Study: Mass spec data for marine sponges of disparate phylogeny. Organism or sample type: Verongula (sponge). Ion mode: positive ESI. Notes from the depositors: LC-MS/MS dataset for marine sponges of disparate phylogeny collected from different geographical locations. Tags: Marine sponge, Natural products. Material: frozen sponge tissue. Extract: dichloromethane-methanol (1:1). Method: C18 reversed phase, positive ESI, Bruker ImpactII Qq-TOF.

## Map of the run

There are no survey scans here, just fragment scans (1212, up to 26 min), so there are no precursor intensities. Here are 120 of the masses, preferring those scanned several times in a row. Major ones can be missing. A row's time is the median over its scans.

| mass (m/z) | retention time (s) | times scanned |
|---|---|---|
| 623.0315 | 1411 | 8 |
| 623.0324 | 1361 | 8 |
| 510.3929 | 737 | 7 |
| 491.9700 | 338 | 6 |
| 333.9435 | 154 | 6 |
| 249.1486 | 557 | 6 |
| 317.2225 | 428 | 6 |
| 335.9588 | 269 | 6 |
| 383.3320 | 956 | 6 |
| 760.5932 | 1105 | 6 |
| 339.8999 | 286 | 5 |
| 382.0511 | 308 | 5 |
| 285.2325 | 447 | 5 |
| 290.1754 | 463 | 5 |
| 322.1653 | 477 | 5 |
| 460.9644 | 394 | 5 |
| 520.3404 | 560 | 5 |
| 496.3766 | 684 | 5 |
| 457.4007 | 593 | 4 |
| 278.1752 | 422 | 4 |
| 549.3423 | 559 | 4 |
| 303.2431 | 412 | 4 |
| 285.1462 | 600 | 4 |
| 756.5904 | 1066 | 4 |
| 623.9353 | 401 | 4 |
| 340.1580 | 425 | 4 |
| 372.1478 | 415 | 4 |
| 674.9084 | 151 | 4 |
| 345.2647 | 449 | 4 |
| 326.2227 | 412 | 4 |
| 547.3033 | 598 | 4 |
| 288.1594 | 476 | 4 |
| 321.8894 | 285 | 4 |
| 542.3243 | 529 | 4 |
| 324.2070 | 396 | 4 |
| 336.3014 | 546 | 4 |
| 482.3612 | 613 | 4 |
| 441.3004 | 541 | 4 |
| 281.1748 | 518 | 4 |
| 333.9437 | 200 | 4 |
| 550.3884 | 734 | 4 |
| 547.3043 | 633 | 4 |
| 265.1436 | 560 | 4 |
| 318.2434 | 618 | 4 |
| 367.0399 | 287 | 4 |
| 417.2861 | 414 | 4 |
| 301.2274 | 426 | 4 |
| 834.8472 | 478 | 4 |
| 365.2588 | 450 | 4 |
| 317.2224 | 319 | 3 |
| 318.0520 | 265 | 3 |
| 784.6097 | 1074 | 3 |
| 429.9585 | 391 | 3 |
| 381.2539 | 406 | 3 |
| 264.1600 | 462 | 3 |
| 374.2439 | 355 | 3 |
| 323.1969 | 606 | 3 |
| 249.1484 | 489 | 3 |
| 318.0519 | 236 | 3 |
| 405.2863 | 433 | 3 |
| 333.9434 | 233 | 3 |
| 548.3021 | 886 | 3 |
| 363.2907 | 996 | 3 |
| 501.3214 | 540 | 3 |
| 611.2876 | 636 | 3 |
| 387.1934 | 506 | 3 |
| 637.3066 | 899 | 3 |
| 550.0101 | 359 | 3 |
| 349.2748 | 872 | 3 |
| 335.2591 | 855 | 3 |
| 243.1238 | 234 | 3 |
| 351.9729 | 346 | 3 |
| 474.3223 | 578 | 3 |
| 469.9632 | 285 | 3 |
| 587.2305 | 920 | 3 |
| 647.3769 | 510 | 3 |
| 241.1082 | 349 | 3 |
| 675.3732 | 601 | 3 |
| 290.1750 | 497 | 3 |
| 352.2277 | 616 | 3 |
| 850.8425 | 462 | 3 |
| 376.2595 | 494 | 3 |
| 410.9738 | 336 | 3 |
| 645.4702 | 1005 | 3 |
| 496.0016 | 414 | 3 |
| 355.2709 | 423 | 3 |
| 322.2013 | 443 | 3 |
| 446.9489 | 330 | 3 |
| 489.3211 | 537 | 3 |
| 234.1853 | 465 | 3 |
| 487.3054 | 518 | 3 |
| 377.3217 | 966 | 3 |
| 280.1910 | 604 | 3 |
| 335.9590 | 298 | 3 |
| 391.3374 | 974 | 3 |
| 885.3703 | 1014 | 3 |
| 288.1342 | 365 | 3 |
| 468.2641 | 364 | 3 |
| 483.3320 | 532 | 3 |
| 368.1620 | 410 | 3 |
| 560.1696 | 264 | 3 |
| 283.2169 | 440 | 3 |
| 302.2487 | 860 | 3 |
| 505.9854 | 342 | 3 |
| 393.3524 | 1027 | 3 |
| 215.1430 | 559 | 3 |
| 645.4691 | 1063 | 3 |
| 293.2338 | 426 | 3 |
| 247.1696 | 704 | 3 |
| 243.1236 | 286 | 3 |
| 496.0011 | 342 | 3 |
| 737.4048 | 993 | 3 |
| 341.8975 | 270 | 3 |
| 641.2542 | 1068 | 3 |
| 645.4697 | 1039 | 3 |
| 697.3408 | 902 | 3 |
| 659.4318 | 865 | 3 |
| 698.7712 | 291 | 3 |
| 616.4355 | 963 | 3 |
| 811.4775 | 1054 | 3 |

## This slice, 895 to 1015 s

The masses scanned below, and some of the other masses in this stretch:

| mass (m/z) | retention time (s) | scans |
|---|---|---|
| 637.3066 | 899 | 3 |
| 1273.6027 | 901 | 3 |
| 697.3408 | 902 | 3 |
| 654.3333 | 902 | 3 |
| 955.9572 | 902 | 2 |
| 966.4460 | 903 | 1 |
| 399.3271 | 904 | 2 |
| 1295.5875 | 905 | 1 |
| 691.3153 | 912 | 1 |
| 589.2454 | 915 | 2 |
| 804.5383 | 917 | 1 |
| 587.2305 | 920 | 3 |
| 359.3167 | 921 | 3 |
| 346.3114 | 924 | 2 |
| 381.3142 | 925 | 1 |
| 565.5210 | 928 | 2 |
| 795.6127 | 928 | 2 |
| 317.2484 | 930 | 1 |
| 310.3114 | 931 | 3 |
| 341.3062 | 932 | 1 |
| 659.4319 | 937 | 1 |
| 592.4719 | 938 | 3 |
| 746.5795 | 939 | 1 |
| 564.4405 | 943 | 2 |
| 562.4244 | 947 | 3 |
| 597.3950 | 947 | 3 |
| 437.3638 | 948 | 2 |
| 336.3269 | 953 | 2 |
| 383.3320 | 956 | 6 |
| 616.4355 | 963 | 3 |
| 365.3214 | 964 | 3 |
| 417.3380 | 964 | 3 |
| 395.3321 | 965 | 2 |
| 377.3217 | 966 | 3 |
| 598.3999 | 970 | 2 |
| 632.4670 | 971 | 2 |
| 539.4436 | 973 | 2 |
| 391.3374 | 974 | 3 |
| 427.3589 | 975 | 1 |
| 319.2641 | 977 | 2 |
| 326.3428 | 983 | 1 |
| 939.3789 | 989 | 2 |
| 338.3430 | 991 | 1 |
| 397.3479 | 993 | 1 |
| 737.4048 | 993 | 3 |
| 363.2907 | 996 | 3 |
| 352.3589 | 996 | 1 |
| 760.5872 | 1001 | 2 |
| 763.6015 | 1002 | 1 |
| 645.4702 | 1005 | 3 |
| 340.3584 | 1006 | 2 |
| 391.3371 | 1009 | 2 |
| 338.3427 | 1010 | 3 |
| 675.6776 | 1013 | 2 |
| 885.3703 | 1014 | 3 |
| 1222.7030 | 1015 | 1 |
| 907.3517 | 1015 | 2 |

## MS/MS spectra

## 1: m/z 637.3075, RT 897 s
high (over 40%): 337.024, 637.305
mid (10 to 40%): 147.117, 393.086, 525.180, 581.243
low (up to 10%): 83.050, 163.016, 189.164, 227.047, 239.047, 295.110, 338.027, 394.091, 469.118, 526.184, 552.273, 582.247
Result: Ion formula probably C33H51O8P2+. (p = 0.58).
Chance of each structure for C33H50O8P2 [M+H]+: CC(C)(C)c1ccc(OP2(=O)OCC3(CO2)COP(=O)(Oc2ccc(C(C)(C)C)cc2C(C)(C)C)OC3)c(C(C)(C)C)c1, p=47%; other, p=53%
Assigned peaks: 637.305 C33H51O8P2+ precursor; 581.243 C29H43O8P2+; 525.180 C25H35O8P2+; 469.118 C21H27O8P2+; 393.086 C15H23O8P2+; 337.024 C11H15O8P2+; 295.110 C15H20O4P+; 239.047 C11H12O4P+; 227.047 C10H12O4P+; 163.016 C5H8O4P+; 147.117 C11H15+; 83.050 C5H7O+

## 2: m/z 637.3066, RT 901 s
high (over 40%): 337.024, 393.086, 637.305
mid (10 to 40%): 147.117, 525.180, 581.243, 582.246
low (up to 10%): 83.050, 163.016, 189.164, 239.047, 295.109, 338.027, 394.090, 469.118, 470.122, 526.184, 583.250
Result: Ion formula probably C33H51O8P2+. (p = 0.58).
Assigned peaks: 637.305 C33H51O8P2+ precursor; 581.243 C29H43O8P2+; 525.180 C25H35O8P2+; 469.118 C21H27O8P2+; 393.086 C15H23O8P2+; 337.024 C11H15O8P2+; 295.109 C15H20O4P+; 239.047 C11H12O4P+; 189.164 C14H21+; 163.016 C5H8O4P+; 147.117 C11H15+; 83.050 C5H7O+

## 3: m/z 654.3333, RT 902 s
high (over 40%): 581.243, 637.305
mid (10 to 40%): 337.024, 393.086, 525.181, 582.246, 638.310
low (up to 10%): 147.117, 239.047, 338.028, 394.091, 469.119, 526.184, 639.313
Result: Ion formula probably C33H54NO8P2+. This spectrum alone may not be enough to confirm it. (p = 0.67).
Chance of each structure for C33H50O8P2 [M+NH4]+: CC(C)(C)c1ccc(OP2(=O)OCC3(CO2)COP(=O)(Oc2ccc(C(C)(C)C)cc2C(C)(C)C)OC3)c(C(C)(C)C)c1, p=34%; other, p=66%
Assigned peaks: 637.305 C33H51O8P2+; 581.243 C29H43O8P2+; 525.181 C25H35O8P2+; 469.119 C21H27O8P2+; 393.086 C15H23O8P2+; 337.024 C11H15O8P2+; 239.047 C11H12O4P+; 147.117 C11H15+

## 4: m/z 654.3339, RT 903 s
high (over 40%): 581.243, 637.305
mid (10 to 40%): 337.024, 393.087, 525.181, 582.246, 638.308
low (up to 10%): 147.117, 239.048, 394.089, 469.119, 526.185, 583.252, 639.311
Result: Ion formula probably C33H54NO8P2+. This spectrum alone may not be enough to confirm it. (p = 0.67).
Chance of each structure for C33H50O8P2 [M+NH4]+: CC(C)(C)c1ccc(OP2(=O)OCC3(CO2)COP(=O)(Oc2ccc(C(C)(C)C)cc2C(C)(C)C)OC3)c(C(C)(C)C)c1, p=34%; other, p=66%
Assigned peaks: 637.305 C33H51O8P2+; 581.243 C29H43O8P2+; 525.181 C25H35O8P2+; 469.119 C21H27O8P2+; 393.087 C15H23O8P2+; 337.024 C11H15O8P2+; 147.117 C11H15+

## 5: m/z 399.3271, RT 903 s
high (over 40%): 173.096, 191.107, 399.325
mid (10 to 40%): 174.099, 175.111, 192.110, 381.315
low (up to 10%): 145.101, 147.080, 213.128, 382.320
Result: Ion C27H43O2+, likely [M+H]+ of C27H42O2; structure open. (p = 0.89). Class: Steroids and steroid derivatives.
Chance of each structure for C27H42O2 [M+H]+: CC(C)CCCC(C)C1CCC2C3=C(CCC21C)C1(C)CCC(O)CC1=CC3=O, p=44%; CC1=C(C=CC2=CCCC3(C)C2CCC3C(C)CCCC(C)C)CC(O)CC1=O, p=6%; other, p=50%
Assigned peaks: 399.325 C27H43O2+ precursor; 381.315 C27H41O+; 213.128 C15H17O+; 191.107 C12H15O2+; 173.096 C12H13O+; 147.080 C10H11O+; 145.101 C11H13+

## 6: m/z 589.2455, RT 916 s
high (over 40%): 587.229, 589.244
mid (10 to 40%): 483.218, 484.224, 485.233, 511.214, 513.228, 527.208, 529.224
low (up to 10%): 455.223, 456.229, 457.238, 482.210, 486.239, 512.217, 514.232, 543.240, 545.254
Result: Ion formula probably C35H33N4O5+.

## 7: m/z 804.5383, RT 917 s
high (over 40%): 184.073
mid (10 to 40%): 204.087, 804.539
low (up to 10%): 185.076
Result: Tentatively CCCCC=CCCCCCCCC(=O)OC(COC(=O)CCCCCCC1C(O)CC(O)C1C=CC(O)CCCCC)COP(=O)([O-])OCC[N+](C)(C)C or a related isomer (C42H78NO11P, [M+H]+). (p = 0.51).
Assigned peaks: 804.539 C42H79NO11P+ precursor; 204.087 C8H14NO5+; 184.073 C5H15NO4P+

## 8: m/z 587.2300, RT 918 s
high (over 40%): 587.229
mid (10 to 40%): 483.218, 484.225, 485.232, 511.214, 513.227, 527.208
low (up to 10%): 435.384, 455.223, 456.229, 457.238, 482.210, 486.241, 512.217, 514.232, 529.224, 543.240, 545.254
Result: Mass differences fit CO2 to 543.240, C2H4O2 to 527.208. No confident formula. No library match.

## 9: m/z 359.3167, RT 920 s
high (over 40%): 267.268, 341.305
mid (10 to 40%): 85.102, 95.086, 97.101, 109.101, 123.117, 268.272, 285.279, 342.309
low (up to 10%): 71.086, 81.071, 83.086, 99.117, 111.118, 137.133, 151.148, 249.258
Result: [M+H]+ of C21H42O4. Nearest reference: MG 18:0; the fit is partial.
Assigned peaks: 341.305 C21H41O3+; 285.279 C18H37O2+; 267.268 C18H35O+; 249.258 C18H33+; 151.148 C11H19+; 137.133 C10H17+; 123.117 C9H15+; 111.118 C8H15+; 109.101 C8H13+; 99.117 C7H15+; 97.101 C7H13+; 95.086 C7H11+; 85.102 C6H13+; 83.086 C6H11+; 81.071 C6H9+; 71.086 C5H11+

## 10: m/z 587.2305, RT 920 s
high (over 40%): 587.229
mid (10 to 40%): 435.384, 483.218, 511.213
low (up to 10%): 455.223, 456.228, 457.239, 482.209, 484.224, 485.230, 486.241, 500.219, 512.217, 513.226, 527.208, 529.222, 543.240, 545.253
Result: Mass differences fit CO2 to 543.240, C2H4O2 to 527.208. No confident formula. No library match.

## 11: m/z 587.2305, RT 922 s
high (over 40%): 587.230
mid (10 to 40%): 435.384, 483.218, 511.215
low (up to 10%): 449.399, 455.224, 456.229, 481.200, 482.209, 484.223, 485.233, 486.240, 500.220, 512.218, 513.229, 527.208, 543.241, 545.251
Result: Mass differences fit CO2 to 543.241, C2H4O2 to 527.208, C2H2O3 to 513.229. No confident formula. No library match.

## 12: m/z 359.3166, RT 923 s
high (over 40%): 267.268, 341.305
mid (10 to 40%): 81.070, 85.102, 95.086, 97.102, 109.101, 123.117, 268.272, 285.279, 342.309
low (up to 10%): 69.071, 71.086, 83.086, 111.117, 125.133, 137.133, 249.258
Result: Level 3: C21H42O4 | [M+H]+ | MG 18:0 or isomer. Belongs to monoacylglycerol.
Assigned peaks: 341.305 C21H41O3+; 285.279 C18H37O2+; 267.268 C18H35O+; 249.258 C18H33+; 137.133 C10H17+; 125.133 C9H17+; 123.117 C9H15+; 111.117 C8H15+; 109.101 C8H13+; 97.102 C7H13+; 95.086 C7H11+; 85.102 C6H13+; 83.086 C6H11+; 81.070 C6H9+; 71.086 C5H11+; 69.071 C5H9+

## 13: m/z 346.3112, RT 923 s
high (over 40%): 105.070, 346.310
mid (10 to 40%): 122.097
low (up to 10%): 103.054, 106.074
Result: Ion C23H40NO+, likely [M+H]+ of C23H39NO; structure open. (p = 1.00). Class: Fatty Acyls.
Chance of each structure for C23H39NO [M+H]+: N-(2-phenylethyl)pentadecanamide, CCCCCCCCCCCCCCC(=O)NCCc1ccccc1, p=5%; other, p=95%
Assigned peaks: 346.310 C23H40NO+ precursor; 122.097 C8H12N+; 105.070 C8H9+

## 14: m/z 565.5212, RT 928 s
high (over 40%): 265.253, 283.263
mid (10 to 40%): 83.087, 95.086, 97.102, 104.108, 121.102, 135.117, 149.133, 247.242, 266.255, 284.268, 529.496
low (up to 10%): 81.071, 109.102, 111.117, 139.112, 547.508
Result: Composition C36H69O4+; not identified further. (p = 1.00).
Assigned peaks: 547.508 C36H67O3+; 529.496 C36H65O2+; 283.263 C18H35O2+; 265.253 C18H33O+; 247.242 C18H31+; 149.133 C11H17+; 139.112 C9H15O+; 135.117 C10H15+; 121.102 C9H13+; 111.117 C8H15+; 109.102 C8H13+; 97.102 C7H13+; 95.086 C7H11+; 83.087 C6H11+; 81.071 C6H9+

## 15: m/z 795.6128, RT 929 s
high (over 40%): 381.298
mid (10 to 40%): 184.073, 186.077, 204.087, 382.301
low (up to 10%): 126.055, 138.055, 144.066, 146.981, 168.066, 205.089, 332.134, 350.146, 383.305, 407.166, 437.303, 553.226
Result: Fragments with one fitting formula: 168.066 C8H10NO3+, 138.055 C7H8NO2+. No confident formula. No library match.

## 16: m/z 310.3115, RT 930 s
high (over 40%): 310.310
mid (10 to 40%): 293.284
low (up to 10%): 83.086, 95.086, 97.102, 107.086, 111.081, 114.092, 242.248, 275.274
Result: Tentatively the lipid FA 20:1 amide (C20H39NO, [M+H]+). (p = 0.51).
Assigned peaks: 310.310 C20H40NO+ precursor; 293.284 C20H37O+; 275.274 C20H35+; 242.248 C15H32NO+; 114.092 C6H12NO+; 111.081 C7H11O+; 107.086 C8H11+; 97.102 C7H13+; 95.086 C7H11+; 83.086 C6H11+

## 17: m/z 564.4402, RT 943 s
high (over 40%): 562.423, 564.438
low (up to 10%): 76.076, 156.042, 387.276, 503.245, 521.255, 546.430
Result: Ion C30H63NO6P+, likely [M+H]+ of C30H62NO6P; structure open.

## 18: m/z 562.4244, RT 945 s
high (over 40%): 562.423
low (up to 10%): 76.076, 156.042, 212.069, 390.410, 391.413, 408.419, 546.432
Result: Tentatively the lipid LPE O-25:2 (C30H60NO6P, [M+H]+). (p = 0.66).
Assigned peaks: 562.423 C30H61NO6P+ precursor; 408.419 C27H54NO+; 390.410 C27H52N+; 212.069 C6H15NO5P+; 156.042 C3H11NO4P+; 76.076 C3H10NO+

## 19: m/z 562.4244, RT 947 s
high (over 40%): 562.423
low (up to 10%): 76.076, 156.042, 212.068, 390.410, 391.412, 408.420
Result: Tentatively the lipid LPE O-25:2 (C30H60NO6P, [M+H]+). (p = 0.66).
Assigned peaks: 562.423 C30H61NO6P+ precursor; 408.420 C27H54NO+; 390.410 C27H52N+; 212.068 C6H15NO5P+; 156.042 C3H11NO4P+; 76.076 C3H10NO+

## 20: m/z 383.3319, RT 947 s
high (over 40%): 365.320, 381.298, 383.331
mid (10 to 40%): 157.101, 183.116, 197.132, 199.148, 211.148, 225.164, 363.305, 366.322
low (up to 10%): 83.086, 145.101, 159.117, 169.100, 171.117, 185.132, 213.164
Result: Composition C27H43O+; not identified further. (p = 1.00). Class: Steroids and steroid derivatives.
Chance of each structure: CC(C)CCCC(C)C1CC=C2C3=C(CCC21C)C1(C)CCC(O)CC1=CC3 as [M+H]+, p=8%; CC(C)CCCC(C)C1CCC2C3C(O)C=C4CC(O)CCC4(C)C3CC(O)C12C as [M+H-2H2O]+, p=6%; other, p=86%
Assigned peaks: 383.331 C27H43O+ precursor; 365.320 C27H41+; 225.164 C17H21+; 213.164 C16H21+; 211.148 C16H19+; 199.148 C15H19+; 197.132 C15H17+; 183.116 C14H15+; 171.117 C13H15+; 159.117 C12H15+; 157.101 C12H13+; 145.101 C11H13+; 83.086 C6H11+

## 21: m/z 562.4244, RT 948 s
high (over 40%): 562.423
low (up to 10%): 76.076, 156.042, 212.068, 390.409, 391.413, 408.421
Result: Tentatively the lipid LPE O-25:2 (C30H60NO6P, [M+H]+). (p = 0.66).
Assigned peaks: 562.423 C30H61NO6P+ precursor; 408.421 C27H54NO+; 390.409 C27H52N+; 212.068 C6H15NO5P+; 156.042 C3H11NO4P+; 76.076 C3H10NO+

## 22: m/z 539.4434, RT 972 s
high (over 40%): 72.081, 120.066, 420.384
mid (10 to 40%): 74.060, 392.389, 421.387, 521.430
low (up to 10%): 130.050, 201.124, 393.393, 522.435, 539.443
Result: Ion C31H59N2O5+, likely [M+H]+ of C31H58N2O5; structure open. (p = 1.00).
Chance of each structure for C31H58N2O5 [M+H]+: CCCCCCCCC=CCCCCCCCCCCCC(=O)NC(C(=O)NC(C(=O)O)C(C)O)C(C)C (in silico), p=9%; CCCCCCCCC=CCCCCCCCCCCCC(=O)NC(C(=O)NC(C(=O)O)C(C)C)C(C)O (in silico), p=7%; other, p=84%
Assigned peaks: 539.443 C31H59N2O5+ precursor; 521.430 C31H57N2O4+; 420.384 C27H50NO2+; 392.389 C26H50NO+; 201.124 C9H17N2O3+; 130.050 C5H8NO3+; 120.066 C4H10NO3+; 74.060 C3H8NO+; 72.081 C4H10N+

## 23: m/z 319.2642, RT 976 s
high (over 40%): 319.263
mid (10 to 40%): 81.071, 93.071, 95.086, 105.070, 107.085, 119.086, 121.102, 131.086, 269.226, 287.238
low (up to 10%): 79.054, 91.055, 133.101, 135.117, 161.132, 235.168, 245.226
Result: Composition C21H35O2+; not identified further. (p = 1.00).
Assigned peaks: 319.263 C21H35O2+ precursor; 287.238 C20H31O+; 269.226 C20H29+; 245.226 C18H29+; 161.132 C12H17+; 135.117 C10H15+; 133.101 C10H13+; 131.086 C10H11+; 121.102 C9H13+; 119.086 C9H11+; 107.085 C8H11+; 105.070 C8H9+; 95.086 C7H11+; 93.071 C7H9+; 91.055 C7H7+; 81.071 C6H9+; 79.054 C6H7+

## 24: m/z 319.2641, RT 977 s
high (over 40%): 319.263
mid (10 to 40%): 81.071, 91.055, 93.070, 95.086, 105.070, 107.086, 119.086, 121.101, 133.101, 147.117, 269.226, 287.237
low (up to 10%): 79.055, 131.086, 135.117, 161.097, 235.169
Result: Composition C21H35O2+; not identified further. (p = 1.00).
Assigned peaks: 319.263 C21H35O2+ precursor; 287.237 C20H31O+; 269.226 C20H29+; 235.169 C15H23O2+; 161.097 C11H13O+; 147.117 C11H15+; 135.117 C10H15+; 133.101 C10H13+; 131.086 C10H11+; 121.101 C9H13+; 119.086 C9H11+; 107.086 C8H11+; 105.070 C8H9+; 95.086 C7H11+; 93.070 C7H9+; 91.055 C7H7+; 81.071 C6H9+; 79.055 C6H7+

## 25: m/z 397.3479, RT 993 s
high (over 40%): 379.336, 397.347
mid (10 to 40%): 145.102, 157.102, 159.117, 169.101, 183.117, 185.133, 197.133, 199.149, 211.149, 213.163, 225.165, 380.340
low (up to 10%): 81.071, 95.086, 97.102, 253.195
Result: Composition C28H45O+; not identified further. (p = 1.00). Class: Steroids and steroid derivatives.
Assigned peaks: 397.347 C28H45O+ precursor; 379.336 C28H43+; 253.195 C19H25+; 225.165 C17H21+; 213.163 C16H21+; 211.149 C16H19+; 199.149 C15H19+; 197.133 C15H17+; 185.133 C14H17+; 183.117 C14H15+; 169.101 C13H13+; 159.117 C12H15+; 157.102 C12H13+; 145.102 C11H13+; 97.102 C7H13+; 95.086 C7H11+; 81.071 C6H9+

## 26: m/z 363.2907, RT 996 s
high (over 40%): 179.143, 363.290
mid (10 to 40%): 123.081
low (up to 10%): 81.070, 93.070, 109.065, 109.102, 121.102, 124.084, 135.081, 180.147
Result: Ion formula probably C23H39O3+. (p = 0.76).
Assigned peaks: 363.290 C23H39O3+ precursor; 179.143 C12H19O+; 123.081 C8H11O+; 109.065 C7H9O+

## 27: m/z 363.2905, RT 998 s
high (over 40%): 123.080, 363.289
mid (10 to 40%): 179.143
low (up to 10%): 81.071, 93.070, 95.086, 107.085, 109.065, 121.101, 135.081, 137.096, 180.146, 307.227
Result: Composition C23H39O3+; not identified further. (p = 1.00).
Assigned peaks: 363.289 C23H39O3+ precursor; 307.227 C19H31O3+; 179.143 C12H19O+; 137.096 C9H13O+; 135.081 C9H11O+; 123.080 C8H11O+; 121.101 C9H13+; 109.065 C7H9O+; 107.085 C8H11+; 95.086 C7H11+; 93.070 C7H9+; 81.071 C6H9+

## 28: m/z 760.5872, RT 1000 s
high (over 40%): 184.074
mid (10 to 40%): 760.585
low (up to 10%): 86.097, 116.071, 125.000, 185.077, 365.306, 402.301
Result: PC 34:1, C42H82NO8P, [M+H]+; phosphatidylcholine by its class-specific fragments. Only the total of carbons and double bonds is known.
Assigned peaks: 760.585 C42H83NO8P+ precursor; 402.301 C25H40NO3+; 184.074 C5H15NO4P+

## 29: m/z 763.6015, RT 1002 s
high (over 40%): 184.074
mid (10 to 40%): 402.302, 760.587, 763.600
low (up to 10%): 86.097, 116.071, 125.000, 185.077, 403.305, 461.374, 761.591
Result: Tentatively the lipid PC 34:0 (C42H84NO8P, [M+H]+). What was isolated is the M+1 isotope of that ion. (p = 0.70)

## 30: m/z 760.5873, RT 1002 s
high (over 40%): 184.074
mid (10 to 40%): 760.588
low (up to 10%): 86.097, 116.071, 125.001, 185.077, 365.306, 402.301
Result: Lipid: PC 34:1 (C42H82NO8P, [M+H]+).
Assigned peaks: 760.588 C42H83NO8P+ precursor; 402.301 C25H40NO3+; 184.074 C5H15NO4P+

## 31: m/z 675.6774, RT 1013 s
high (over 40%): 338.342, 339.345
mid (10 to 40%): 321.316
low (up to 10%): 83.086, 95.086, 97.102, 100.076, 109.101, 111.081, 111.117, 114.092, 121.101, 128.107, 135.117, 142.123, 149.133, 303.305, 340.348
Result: Composition C44H87N2O2+; not identified further. (p = 0.99).
Assigned peaks: 338.342 C22H44NO+; 321.316 C22H41O+; 303.305 C22H39+; 149.133 C11H17+; 135.117 C10H15+; 128.107 C7H14NO+; 121.101 C9H13+; 114.092 C6H12NO+; 111.117 C8H15+; 109.101 C8H13+; 100.076 C5H10NO+; 97.102 C7H13+; 95.086 C7H11+; 83.086 C6H11+

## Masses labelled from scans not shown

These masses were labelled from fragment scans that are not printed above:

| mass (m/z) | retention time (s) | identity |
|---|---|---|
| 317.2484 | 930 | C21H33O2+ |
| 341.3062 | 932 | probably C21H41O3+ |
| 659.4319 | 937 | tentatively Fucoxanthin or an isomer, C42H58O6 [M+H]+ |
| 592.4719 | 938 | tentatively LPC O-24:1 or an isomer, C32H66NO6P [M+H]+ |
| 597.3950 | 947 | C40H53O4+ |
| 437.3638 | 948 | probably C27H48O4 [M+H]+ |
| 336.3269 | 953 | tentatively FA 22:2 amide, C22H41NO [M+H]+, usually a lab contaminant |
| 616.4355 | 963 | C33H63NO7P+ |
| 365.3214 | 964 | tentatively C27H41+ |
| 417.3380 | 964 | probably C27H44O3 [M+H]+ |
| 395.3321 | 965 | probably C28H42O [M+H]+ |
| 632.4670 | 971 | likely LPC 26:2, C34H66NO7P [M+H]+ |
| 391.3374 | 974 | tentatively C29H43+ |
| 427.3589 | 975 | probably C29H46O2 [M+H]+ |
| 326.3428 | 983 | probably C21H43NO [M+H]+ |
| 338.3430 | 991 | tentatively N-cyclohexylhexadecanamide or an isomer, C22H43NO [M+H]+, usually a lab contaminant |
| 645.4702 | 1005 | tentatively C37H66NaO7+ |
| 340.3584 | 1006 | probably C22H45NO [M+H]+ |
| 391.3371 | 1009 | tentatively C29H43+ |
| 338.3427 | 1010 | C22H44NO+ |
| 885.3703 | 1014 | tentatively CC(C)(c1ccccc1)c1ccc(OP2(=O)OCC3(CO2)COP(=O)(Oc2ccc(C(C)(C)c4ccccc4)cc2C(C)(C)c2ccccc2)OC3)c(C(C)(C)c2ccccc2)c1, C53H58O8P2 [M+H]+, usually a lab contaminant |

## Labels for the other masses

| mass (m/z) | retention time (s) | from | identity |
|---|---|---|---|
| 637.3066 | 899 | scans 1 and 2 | tentatively C33H51O8P2+ |
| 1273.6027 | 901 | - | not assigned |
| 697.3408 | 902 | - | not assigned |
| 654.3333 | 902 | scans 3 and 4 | tentatively C33H54NO8P2+ |
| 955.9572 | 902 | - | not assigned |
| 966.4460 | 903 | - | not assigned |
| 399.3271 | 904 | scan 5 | probably C27H42O2 [M+H]+ |
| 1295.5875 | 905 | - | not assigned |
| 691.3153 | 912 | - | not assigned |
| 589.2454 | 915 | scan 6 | tentatively C35H33N4O5+ |
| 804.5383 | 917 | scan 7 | tentatively CCCCC=CCCCCCCCC(=O)OC(COC(=O)CCCCCCC1C(O)CC(O)C1C=CC(O)CCCCC)COP(=O)([O-])OCC[N+](C)(C)C or an isomer, C42H78NO11P [M+H]+ |
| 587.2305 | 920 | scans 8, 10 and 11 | not assigned |
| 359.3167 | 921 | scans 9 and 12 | tentatively MG 18:0 or an isomer, C21H42O4 [M+H]+ |
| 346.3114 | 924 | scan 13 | probably C23H39NO [M+H]+ |
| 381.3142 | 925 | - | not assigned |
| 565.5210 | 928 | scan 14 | C36H69O4+ |
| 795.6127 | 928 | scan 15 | not assigned |
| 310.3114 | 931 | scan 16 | tentatively FA 20:1 amide, C20H39NO [M+H]+ |
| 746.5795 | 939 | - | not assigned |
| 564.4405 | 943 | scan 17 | probably C30H62NO6P [M+H]+ |
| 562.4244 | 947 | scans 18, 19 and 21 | tentatively LPE O-25:2, C30H60NO6P [M+H]+ |
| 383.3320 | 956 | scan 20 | C27H43O+ |
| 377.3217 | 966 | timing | probably [M+H-H2O]+ of the molecule that gives 395.3321 (C28H42O) |
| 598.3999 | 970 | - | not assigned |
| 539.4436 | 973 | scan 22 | probably C31H58N2O5 [M+H]+ |
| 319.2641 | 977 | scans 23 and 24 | C21H35O2+ |
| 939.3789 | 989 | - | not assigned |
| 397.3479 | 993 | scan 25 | C28H45O+ |
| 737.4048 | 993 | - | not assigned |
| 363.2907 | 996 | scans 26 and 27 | tentatively C23H39O3+ |
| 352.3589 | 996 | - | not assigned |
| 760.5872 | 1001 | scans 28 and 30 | PC 34:1, C42H82NO8P [M+H]+ |
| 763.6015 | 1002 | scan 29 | perhaps an isotope peak of C42H85NO8P+ |
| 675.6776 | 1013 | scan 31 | C44H87N2O2+ |
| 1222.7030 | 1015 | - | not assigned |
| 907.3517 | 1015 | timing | probably [M+Na]+ of the molecule that gives 885.3703 (C53H58O8P2), usually a lab contaminant |

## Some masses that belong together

- At 965 s, 2 masses probably come from one molecule, C28H42O: 395.3321 [M+H]+ and 377.3217 [M+H-H2O]+.
- At 1014 s, 2 masses probably come from one molecule, tentatively CC(C)(c1ccccc1)c1ccc(OP2(=O)OCC3(CO2)COP(=O)(Oc2ccc(C(C)(C)c4ccccc4)cc2C(C)(C)c2ccccc2)OC3)c(C(C)(C)c2ccccc2)c1 (C53H58O8P2), usually a lab contaminant: 885.3703 [M+H]+ and 907.3517 [M+Na]+.